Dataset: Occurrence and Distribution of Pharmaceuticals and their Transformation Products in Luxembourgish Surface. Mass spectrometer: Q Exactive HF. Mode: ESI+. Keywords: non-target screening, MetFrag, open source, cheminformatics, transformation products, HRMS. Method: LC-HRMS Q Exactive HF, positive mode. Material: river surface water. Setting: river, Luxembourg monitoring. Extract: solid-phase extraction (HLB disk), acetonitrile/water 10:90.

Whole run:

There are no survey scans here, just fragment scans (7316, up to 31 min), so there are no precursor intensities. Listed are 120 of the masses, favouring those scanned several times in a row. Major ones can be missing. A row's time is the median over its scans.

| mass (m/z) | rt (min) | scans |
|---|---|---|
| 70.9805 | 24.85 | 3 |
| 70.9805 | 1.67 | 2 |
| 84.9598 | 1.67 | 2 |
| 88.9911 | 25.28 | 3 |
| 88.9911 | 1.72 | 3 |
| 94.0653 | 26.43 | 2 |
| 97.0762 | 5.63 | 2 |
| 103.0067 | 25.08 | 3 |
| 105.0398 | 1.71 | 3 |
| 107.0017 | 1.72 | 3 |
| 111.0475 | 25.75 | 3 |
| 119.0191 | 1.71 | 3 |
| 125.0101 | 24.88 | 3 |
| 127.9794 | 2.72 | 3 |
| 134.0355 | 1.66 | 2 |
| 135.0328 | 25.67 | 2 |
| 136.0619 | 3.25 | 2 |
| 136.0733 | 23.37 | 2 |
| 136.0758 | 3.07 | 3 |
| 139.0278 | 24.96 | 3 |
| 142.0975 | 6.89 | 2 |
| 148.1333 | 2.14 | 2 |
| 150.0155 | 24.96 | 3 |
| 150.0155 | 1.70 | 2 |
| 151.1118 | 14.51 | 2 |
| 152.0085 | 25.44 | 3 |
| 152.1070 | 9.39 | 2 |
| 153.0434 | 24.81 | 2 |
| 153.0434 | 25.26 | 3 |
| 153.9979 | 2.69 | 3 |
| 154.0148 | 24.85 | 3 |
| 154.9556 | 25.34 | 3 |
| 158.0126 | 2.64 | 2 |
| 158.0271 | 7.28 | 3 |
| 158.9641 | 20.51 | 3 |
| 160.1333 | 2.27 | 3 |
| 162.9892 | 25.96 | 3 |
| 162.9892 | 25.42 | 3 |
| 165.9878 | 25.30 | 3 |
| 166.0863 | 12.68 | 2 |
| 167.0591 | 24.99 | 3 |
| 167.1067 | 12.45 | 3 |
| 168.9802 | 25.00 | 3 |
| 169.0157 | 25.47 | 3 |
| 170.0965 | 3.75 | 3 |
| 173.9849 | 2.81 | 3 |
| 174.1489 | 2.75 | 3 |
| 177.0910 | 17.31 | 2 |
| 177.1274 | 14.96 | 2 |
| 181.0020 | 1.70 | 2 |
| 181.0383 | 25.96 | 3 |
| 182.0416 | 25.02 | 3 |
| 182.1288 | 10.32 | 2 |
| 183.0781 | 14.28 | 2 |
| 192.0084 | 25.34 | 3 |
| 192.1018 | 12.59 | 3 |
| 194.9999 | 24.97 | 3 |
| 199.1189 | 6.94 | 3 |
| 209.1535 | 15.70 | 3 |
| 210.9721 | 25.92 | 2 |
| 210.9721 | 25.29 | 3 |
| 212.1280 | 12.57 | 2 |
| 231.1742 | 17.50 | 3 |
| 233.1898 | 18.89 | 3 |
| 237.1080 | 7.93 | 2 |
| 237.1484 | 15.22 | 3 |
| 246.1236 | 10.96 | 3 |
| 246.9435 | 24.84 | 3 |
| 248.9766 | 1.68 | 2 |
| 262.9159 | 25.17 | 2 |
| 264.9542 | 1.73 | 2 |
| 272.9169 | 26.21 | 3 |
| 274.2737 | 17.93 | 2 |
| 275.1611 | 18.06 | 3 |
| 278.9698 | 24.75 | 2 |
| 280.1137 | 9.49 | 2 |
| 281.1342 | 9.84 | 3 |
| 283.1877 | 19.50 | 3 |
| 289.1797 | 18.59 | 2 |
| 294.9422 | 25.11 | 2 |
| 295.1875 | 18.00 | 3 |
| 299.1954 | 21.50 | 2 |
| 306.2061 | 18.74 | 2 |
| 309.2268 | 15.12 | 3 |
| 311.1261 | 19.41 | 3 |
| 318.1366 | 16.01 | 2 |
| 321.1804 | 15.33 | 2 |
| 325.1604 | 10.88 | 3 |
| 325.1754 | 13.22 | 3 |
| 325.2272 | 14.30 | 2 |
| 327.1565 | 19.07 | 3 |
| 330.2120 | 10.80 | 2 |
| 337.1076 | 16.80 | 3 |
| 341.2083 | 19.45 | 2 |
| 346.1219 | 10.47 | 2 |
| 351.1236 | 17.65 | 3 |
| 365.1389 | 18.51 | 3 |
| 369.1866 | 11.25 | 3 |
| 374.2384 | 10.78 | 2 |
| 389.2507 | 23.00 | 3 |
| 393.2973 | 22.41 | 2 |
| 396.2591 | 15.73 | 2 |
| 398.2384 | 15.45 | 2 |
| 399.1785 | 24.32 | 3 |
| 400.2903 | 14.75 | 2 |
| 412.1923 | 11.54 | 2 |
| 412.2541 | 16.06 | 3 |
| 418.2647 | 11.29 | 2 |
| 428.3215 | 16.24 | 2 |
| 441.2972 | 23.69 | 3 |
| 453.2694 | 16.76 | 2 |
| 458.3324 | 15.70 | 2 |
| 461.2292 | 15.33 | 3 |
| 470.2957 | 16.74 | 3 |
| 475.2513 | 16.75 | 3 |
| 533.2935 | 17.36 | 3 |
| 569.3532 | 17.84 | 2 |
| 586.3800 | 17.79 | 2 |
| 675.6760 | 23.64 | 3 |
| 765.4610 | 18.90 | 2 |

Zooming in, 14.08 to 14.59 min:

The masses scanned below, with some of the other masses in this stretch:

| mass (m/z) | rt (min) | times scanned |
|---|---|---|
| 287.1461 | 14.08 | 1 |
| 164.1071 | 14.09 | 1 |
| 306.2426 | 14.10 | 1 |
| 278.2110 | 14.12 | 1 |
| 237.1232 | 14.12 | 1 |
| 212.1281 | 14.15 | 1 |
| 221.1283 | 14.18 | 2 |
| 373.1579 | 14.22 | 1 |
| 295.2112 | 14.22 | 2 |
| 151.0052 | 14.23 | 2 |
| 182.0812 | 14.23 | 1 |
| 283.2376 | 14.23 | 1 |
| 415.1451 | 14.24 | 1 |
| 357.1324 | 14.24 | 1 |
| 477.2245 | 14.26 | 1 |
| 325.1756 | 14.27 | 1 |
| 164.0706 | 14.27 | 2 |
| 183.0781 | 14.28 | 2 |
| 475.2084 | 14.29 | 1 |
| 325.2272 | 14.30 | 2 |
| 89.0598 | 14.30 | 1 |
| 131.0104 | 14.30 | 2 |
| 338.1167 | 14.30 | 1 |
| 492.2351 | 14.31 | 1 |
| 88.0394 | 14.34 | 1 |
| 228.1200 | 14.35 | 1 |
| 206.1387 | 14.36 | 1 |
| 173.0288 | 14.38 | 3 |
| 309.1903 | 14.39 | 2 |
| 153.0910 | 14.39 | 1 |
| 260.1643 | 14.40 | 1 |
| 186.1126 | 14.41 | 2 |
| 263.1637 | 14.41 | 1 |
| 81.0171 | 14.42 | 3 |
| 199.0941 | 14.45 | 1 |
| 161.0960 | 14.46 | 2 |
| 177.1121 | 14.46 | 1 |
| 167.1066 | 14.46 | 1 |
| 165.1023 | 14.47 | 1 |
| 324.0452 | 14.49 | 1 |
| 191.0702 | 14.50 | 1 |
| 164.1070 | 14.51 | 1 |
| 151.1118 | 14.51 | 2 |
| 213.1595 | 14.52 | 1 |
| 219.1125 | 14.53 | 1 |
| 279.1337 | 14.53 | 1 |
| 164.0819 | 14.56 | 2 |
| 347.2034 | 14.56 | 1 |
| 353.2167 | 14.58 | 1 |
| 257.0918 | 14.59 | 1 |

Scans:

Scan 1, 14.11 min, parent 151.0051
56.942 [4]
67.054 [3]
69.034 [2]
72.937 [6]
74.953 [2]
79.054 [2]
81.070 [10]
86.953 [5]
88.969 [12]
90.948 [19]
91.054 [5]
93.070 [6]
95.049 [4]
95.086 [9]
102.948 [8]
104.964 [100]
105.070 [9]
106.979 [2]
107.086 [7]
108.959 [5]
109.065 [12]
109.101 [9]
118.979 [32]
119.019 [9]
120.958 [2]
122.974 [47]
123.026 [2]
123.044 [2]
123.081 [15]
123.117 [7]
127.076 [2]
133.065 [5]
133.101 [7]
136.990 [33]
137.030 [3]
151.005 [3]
Reads as inorganic or metal-containing ion.

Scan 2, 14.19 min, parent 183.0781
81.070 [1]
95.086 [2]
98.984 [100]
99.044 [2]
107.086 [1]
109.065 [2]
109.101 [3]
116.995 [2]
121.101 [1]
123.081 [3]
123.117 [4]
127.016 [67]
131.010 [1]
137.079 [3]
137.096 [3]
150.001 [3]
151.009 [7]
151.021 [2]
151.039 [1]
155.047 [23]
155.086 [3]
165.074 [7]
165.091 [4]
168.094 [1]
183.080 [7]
[M+H]+ of C6H15O4P; a weak lead is Triethyl phosphate, CCOP(=O)(OCC)OCC or something close to it. A better scan would help confirm this.
Possible structures for C6H15O4P [M+H]+ (probability): Triethyl phosphate, CCOP(=O)(OCC)OCC (45%); other (55%)
Annotated peaks: 98.984 H4O4P+ loss of C6H12; 127.016 C2H8O4P+ loss of C4H8; 155.047 C4H12O4P+ loss of C2H4; 183.080 C6H16O4P+ (precursor)

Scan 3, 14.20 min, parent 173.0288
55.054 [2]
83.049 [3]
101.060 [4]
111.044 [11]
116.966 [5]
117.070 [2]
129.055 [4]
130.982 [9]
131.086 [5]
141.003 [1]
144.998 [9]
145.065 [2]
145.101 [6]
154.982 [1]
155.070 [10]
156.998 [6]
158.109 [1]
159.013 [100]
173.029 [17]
By mass alone: 111.044 C6H7O2+.

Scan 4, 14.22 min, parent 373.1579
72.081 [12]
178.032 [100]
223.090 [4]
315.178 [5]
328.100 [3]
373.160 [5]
[M+H]+ of C20H24N2O3S: Desacetyldiltiazem, COc1ccc(C2Sc3ccccc3N(CCN(C)C)C(=O)C2O)cc1. Class: Benzothiazepines.
Possible structures for C20H24N2O3S [M+H]+ (probability): Desacetyldiltiazem, COc1ccc(C2Sc3ccccc3N(CCN(C)C)C(=O)C2O)cc1 (99%); other (1%)
Annotated peaks: 72.081 C4H10N+ from *CCN(C)C; 178.032 C9H8NOS+ loss of C11H17NO2; 223.090 C11H15N2OS+ loss of C9H10O2; 373.160 C20H25N2O3S+ (precursor)

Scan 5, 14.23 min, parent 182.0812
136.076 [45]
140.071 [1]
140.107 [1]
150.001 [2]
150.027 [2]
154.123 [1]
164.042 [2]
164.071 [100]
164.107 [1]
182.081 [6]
Ion C9H12NO3+, likely [M+H]+ of C9H11NO3; structure open.
Possible structures for C9H11NO3 [M+H]+ (probability): Tyrosine, NC(Cc1ccc(O)cc1)C(=O)O (13%); other (87%)
Annotated peaks: 136.076 C8H10NO+ loss of CH2O2; 164.071 C9H10NO2+ loss of H2O; 182.081 C9H12NO3+ (precursor)

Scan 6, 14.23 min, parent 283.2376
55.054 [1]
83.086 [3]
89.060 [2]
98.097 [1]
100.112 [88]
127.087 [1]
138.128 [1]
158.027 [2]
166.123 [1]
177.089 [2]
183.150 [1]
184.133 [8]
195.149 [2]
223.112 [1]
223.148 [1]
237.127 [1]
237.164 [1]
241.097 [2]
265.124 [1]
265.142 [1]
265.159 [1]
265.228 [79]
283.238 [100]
The ion is C16H31N2O2+.
Annotated peaks: 100.112 C6H14N+ loss of C10H17NO2; 184.133 C10H18NO2+ loss of C6H13N; 265.228 C16H29N2O+ loss of H2O; 283.238 C16H31N2O2+ (precursor)

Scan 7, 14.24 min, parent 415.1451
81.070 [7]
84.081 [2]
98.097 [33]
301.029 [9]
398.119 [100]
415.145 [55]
[M+H]+ of C17H20F6N2O3: flecainide, O=C(NCC1CCCCN1)c1cc(OCC(F)(F)F)ccc1OCC(F)(F)F. Class: Benzene and substituted derivatives.
Possible structures for C17H20F6N2O3 [M+H]+ (probability): flecainide, O=C(NCC1CCCCN1)c1cc(OCC(F)(F)F)ccc1OCC(F)(F)F (95%); other (5%)
Annotated peaks: 81.070 C6H9+; 98.097 C6H12N+ from *CC1CCCCN1; 301.029 C11H7F6O3+ from *C(=O)c1cc(OCC(F)(F)F)ccc1OCC(F)(F)F; 398.119 C17H18F6NO3+ loss of NH3; 415.145 C17H21F6N2O3+ (precursor)

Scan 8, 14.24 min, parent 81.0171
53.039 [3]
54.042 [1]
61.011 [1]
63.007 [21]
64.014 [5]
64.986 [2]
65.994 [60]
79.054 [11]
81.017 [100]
Mass differences fit H2O to 63.007.

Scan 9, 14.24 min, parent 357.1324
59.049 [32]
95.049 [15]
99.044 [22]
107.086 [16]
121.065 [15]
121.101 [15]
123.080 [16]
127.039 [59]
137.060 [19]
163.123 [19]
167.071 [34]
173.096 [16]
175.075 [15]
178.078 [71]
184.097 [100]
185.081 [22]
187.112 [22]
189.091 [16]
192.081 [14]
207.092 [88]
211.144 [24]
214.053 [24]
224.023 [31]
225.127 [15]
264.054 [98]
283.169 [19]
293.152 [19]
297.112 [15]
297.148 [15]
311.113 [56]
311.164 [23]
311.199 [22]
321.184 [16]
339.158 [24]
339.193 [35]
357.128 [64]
[M+NH4]+ of C12H21NO8S; probably topiramate, CC1(C)OC2COC3(COS(N)(=O)=O)OC(C)(C)OC3C2O1 or a near isomer.
Possible structures for C12H21NO8S [M+NH4]+ (probability): topiramate, CC1(C)OC2COC3(COS(N)(=O)=O)OC(C)(C)OC3C2O1 (25%); other (75%)
Annotated peaks: 59.049 C3H7O+; 95.049 C6H7O+; 99.044 C5H7O2+; 107.086 C8H11+; 121.065 C8H9O+; 121.101 C9H13+; 123.080 C8H11O+; 127.039 C6H7O3+; 137.060 C8H9O2+; 163.123 C10H15N2+; 167.071 C9H11O3+; 173.096 C12H13O+; 175.075 C11H11O2+; 184.097 C9H14NO3+; 185.081 C9H13O4+; 189.091 C12H13O2+; 211.144 C11H19N2O2+; 214.053 C9H12NO3S+; 224.023 C6H10NO6S+ loss of C6H15NO2; 225.127 C8H21N2O3S+ loss of C4H4O5; 264.054 C9H14NO6S+; 297.112 C10H21N2O6S+ loss of C2H4O2

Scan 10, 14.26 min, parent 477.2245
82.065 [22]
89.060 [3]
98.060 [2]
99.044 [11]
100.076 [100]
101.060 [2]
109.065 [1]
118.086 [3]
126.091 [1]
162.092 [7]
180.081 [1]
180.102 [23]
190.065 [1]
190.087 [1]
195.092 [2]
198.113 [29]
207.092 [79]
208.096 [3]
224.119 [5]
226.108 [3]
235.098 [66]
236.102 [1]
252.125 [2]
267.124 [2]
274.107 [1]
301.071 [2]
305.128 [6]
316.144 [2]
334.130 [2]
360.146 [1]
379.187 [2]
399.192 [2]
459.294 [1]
Ion C25H29N6O4+, likely [M+H]+ of C25H28N6O4; structure open.
Annotated peaks: 82.065 C5H8N+; 99.044 C5H7O2+; 100.076 C5H10NO+; 162.092 C10H12NO+; 180.102 C10H14NO2+; 198.113 C10H16NO3+; 207.092 C14H11N2+; 224.119 C14H14N3+; 235.098 C14H11N4+; 305.128 C19H17N2O2+ loss of C6H12N4O2

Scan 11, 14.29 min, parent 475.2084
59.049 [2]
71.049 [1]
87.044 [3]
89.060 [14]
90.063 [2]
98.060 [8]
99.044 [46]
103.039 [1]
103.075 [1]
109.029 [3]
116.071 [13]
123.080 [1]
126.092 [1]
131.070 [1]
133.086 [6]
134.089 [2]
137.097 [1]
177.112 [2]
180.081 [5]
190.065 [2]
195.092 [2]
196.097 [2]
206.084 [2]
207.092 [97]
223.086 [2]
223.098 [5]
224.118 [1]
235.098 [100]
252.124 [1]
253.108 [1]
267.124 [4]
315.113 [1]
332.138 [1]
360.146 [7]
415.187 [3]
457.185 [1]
Ion C25H27N6O4+, likely [M+H]+ of C25H26N6O4; structure open.
Annotated peaks: 98.060 C5H8NO+; 99.044 C5H7O2+; 116.071 C5H10NO2+; 180.081 C13H10N+; 207.092 C14H11N2+; 223.098 C13H11N4+; 235.098 C14H11N4+; 360.146 C20H18N5O2+ loss of C5H9NO2

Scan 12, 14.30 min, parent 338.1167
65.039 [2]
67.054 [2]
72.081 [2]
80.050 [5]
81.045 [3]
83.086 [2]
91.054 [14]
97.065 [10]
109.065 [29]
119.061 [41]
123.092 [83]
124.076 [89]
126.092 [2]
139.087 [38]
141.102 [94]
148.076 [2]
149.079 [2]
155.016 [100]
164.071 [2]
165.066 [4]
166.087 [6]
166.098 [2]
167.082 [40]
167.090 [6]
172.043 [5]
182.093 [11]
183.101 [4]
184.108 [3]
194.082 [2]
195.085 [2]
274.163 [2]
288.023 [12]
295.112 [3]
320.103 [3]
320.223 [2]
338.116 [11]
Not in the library, but it fragments like Gliclazide (Cc1ccc(S(=O)(=O)NC(=O)NN2CC3CCCC3C2)cc1) offset by +13.9793 = +O -H2. So [M+H]+ of C15H19N3O4S. The link is tentative.
Annotated peaks: 65.039 C5H5+; 67.054 C5H7+; 83.086 C6H11+; 91.054 C7H7+; 97.065 C6H9O+; 109.065 C7H9O+; 119.061 C7H7N2+; 124.076 C7H10NO+; 139.087 C7H11N2O+ loss of C8H9NO3S; 141.102 C7H13N2O+ loss of C8H7NO3S; 155.016 C7H7O2S+ loss of C8H13N3O2; 165.066 C8H9N2O2+ loss of C7H11NO2S; 166.098 C8H12N3O+ loss of C7H8O3S; 167.082 C8H11N2O2+ loss of C7H9NO2S; 172.043 C7H10NO2S+ loss of C8H10N2O2; 182.093 C8H12N3O2+ loss of C7H8O2S; 338.116 C15H20N3O4S+ (precursor)

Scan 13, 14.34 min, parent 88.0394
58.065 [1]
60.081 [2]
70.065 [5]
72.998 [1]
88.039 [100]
Ion formula probably C3H6NO2+.

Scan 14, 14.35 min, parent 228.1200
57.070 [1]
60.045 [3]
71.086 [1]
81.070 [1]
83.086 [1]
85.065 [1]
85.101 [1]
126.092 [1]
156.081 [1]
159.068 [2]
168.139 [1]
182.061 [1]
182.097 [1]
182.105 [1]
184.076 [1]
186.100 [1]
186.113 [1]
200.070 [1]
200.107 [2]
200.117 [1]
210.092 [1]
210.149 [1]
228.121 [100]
By mass alone: 85.101 C6H13+, 85.065 C5H9O+, 83.086 C6H11+, 71.086 C5H11+, 60.045 C2H6NO+, 57.070 C4H9+.

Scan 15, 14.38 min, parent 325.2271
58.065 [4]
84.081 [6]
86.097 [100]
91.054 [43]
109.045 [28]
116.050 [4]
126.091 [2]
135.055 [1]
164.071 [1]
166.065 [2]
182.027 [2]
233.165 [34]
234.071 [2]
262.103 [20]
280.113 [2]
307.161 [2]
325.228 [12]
Tentative: Denatonium (C21H29N2O, [M]+), c1(C)cccc(C)c1NC(=O)C[N+](CC)(CC)Cc1ccccc1, or a close isomer.
Annotated peaks: 58.065 C3H8N+; 84.081 C5H10N+; 86.097 C5H12N+; 91.054 C7H7+; 233.165 C14H21N2O+ loss of C7H8; 325.228 C21H29N2O+ (precursor)

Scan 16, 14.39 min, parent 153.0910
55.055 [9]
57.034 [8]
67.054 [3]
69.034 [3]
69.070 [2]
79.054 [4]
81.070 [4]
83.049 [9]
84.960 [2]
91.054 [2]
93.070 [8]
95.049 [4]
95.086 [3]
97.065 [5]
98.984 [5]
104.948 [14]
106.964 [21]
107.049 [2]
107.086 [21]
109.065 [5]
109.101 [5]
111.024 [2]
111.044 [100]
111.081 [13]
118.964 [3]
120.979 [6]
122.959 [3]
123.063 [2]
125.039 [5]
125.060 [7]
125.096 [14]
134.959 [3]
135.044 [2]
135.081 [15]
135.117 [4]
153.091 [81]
The ion is C9H13O2+.
Annotated peaks: 55.055 C4H7+ loss of C5H6O2; 57.034 C3H5O+ loss of C6H8O; 79.054 C6H7+ loss of C3H6O2; 83.049 C5H7O+ loss of C4H6O; 93.070 C7H9+ loss of C2H4O2; 97.065 C6H9O+ loss of C3H4O; 107.086 C8H11+ loss of CH2O2; 109.065 C7H9O+ loss of C2H4O; 109.101 C8H13+ loss of CO2; 111.044 C6H7O2+ loss of C3H6; 111.081 C7H11O+ loss of C2H2O; 125.060 C7H9O2+ loss of C2H4; 125.096 C8H13O+ loss of CO; 135.081 C9H11O+ loss of H2O; 153.091 C9H13O2+ (precursor)

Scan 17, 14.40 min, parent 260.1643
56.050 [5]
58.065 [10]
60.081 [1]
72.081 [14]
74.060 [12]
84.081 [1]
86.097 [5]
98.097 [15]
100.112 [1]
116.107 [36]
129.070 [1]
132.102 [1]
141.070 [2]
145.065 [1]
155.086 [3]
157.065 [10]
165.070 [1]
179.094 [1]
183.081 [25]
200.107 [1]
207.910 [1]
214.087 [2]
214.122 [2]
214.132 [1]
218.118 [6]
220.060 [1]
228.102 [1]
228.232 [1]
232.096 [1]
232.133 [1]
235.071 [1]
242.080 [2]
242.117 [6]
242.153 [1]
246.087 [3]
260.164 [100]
Ion C16H22NO2+, likely [M+H]+ of C16H21NO2; structure open.
Annotated peaks: 56.050 C3H6N+; 58.065 C3H8N+; 72.081 C4H10N+ loss of C12H12O2; 74.060 C3H8NO+ loss of C13H14O; 86.097 C5H12N+ loss of C11H10O2; 98.097 C6H12N+ loss of C10H10O2; 116.107 C6H14NO+ loss of C10H8O; 141.070 C11H9+ loss of C5H13NO2; 155.086 C12H11+ loss of C4H11NO2; 157.065 C11H9O+ loss of C5H13NO; 183.081 C13H11O+; 218.118 C13H16NO2+ loss of C3H6; 260.164 C16H22NO2+ (precursor)

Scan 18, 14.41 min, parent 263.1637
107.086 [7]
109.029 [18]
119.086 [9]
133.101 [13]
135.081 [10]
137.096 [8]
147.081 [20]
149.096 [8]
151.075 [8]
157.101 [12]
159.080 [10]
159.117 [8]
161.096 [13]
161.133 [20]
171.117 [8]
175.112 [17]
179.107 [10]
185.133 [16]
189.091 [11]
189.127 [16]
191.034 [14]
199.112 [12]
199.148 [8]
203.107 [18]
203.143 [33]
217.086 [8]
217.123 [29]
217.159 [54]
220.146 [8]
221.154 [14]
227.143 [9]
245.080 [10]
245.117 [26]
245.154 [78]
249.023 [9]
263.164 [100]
The ion is C16H23O3+.
Annotated peaks: 107.086 C8H11+ loss of C8H12O3; 109.029 C6H5O2+ loss of C10H18O; 119.086 C9H11+ loss of C7H12O3; 133.101 C10H13+ loss of C6H10O3; 135.081 C9H11O+ loss of C7H12O2; 137.096 C9H13O+ loss of C7H10O2; 147.081 C10H11O+ loss of C6H12O2; 149.096 C10H13O+ loss of C6H10O2; 151.075 C9H11O2+ loss of C7H12O; 157.101 C12H13+ loss of C4H10O3; 159.080 C11H11O+ loss of C5H12O2; 159.117 C12H15+ loss of C4H8O3; 161.096 C11H13O+ loss of C5H10O2; 161.133 C12H17+ loss of C4H6O3; 171.117 C13H15+ loss of C3H8O3; 175.112 C12H15O+ loss of C4H8O2; 179.107 C11H15O2+ loss of C5H8O; 185.133 C14H17+ loss of C2H6O3; 189.091 C12H13O2+ loss of C4H10O; 189.127 C13H17O+ loss of C3H6O2; 199.112 C14H15O+; 199.148 C15H19+ loss of CH2O2 + H2O; 203.107 C13H15O2+ loss of C3H8O; 203.143 C14H19O+ loss of C2H4O2; 217.123 C14H17O2+ loss of C2H6O; 217.159 C15H21O+ loss of CH2O2; 221.154 C14H21O2+ loss of C2H2O; 227.143 C16H19O+ loss of 2 H2O; 245.154 C16H21O2+ loss of H2O; 263.164 C16H23O3+ (precursor)

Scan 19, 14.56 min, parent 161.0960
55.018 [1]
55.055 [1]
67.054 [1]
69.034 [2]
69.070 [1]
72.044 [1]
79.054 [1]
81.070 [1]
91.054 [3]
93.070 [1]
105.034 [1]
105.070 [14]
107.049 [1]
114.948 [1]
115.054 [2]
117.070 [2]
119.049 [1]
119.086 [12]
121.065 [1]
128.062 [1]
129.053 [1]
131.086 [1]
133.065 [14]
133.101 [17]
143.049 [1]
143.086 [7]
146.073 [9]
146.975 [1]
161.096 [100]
The ion is C11H13O+.
Annotated peaks: 55.055 C4H7+ loss of C7H6O; 69.034 C4H5O+ loss of C7H8; 69.070 C5H9+ loss of C6H4O; 79.054 C6H7+ loss of C5H6O; 81.070 C6H9+ loss of C5H4O; 91.054 C7H7+ loss of C4H6O; 93.070 C7H9+ loss of C4H4O; 105.034 C7H5O+ loss of C4H8; 105.070 C8H9+ loss of C3H4O; 115.054 C9H7+ loss of C2H6O; 117.070 C9H9+ loss of C2H4O; 119.049 C8H7O+ loss of C3H6; 119.086 C9H11+ loss of C2H2O; 121.065 C8H9O+ loss of C3H4; 131.086 C10H11+ loss of CH2O; 133.065 C9H9O+ loss of C2H4; 133.101 C10H13+ loss of CO; 143.086 C11H11+ loss of H2O; 146.073 C10H10O+•; 161.096 C11H13O+ (precursor)

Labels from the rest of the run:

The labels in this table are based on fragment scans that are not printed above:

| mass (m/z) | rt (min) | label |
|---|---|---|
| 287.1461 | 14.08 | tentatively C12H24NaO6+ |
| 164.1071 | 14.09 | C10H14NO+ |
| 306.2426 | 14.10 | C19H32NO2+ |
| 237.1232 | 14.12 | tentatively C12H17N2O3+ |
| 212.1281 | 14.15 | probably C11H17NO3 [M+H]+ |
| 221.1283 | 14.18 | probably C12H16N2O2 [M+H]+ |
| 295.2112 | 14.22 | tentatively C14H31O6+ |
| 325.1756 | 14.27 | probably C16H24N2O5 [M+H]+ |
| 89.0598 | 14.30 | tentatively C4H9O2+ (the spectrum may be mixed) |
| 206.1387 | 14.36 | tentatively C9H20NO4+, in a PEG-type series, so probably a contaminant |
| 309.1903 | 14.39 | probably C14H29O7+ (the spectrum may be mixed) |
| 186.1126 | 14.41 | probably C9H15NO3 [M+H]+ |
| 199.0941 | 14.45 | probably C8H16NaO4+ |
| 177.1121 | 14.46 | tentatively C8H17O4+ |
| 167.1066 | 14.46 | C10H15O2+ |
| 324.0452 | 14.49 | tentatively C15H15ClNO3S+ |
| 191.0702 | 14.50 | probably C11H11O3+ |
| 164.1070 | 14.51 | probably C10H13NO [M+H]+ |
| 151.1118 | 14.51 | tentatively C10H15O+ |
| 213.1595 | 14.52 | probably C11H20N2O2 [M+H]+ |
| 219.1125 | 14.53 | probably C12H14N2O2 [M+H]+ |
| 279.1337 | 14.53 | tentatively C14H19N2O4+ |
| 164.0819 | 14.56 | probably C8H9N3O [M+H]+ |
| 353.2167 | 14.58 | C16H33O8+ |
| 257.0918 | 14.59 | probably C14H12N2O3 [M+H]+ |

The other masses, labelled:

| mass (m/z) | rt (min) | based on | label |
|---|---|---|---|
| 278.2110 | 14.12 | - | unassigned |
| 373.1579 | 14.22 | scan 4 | Desacetyldiltiazem, C20H24N2O3S [M+H]+ |
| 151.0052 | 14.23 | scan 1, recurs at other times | probably an inorganic or metal-containing ion (perhaps background, or a peak's tail) |
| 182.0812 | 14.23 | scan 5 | probably C9H11NO3 [M+H]+ |
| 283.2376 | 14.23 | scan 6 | C16H31N2O2+ |
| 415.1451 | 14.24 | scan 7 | flecainide, C17H20F6N2O3 [M+H]+ |
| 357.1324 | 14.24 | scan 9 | likely topiramate or an isomer, C12H21NO8S [M+NH4]+ |
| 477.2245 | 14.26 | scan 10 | probably C25H28N6O4 [M+H]+ |
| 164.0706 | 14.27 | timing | probably [M+H-H2O]+ of the molecule that gives 182.0812 (C9H11NO3) |
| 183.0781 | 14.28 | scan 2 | tentatively Triethyl phosphate or an isomer, C6H15O4P [M+H]+, usually a lab contaminant |
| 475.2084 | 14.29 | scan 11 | probably C25H26N6O4 [M+H]+ |
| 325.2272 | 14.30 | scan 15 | tentatively Denatonium or an isomer, C21H29N2O [M]+, usually a lab contaminant |
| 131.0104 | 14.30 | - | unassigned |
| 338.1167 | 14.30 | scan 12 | probably C15H19N3O4S [M+H]+ |
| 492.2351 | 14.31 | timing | probably [M+NH4]+ of the molecule that gives 475.2084 (C25H26N6O4) |
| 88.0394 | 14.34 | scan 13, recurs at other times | tentatively C3H6NO2+ (perhaps background, or a peak's tail) |
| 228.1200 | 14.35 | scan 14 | unassigned |
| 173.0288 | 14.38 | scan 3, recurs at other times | unassigned (perhaps background, or a peak's tail) |
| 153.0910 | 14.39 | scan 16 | C9H13O2+ |
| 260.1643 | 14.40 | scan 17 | probably C16H21NO2 [M+H]+ |
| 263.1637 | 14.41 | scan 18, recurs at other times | C16H23O3+ (perhaps background, or a peak's tail) |
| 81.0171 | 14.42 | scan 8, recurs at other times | unassigned (perhaps background, or a peak's tail) |
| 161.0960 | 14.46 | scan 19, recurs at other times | C11H13O+ (perhaps background, or a peak's tail) |
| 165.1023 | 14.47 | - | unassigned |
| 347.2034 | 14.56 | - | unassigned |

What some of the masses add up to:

- At 14.23 min, 2 masses probably come from one molecule, C9H11NO3: 182.0812 [M+H]+ and 164.0706 [M+H-H2O]+.
- At 14.29 min, 2 masses probably come from one molecule, C25H26N6O4: 475.2084 [M+H]+ and 492.2351 [M+NH4]+.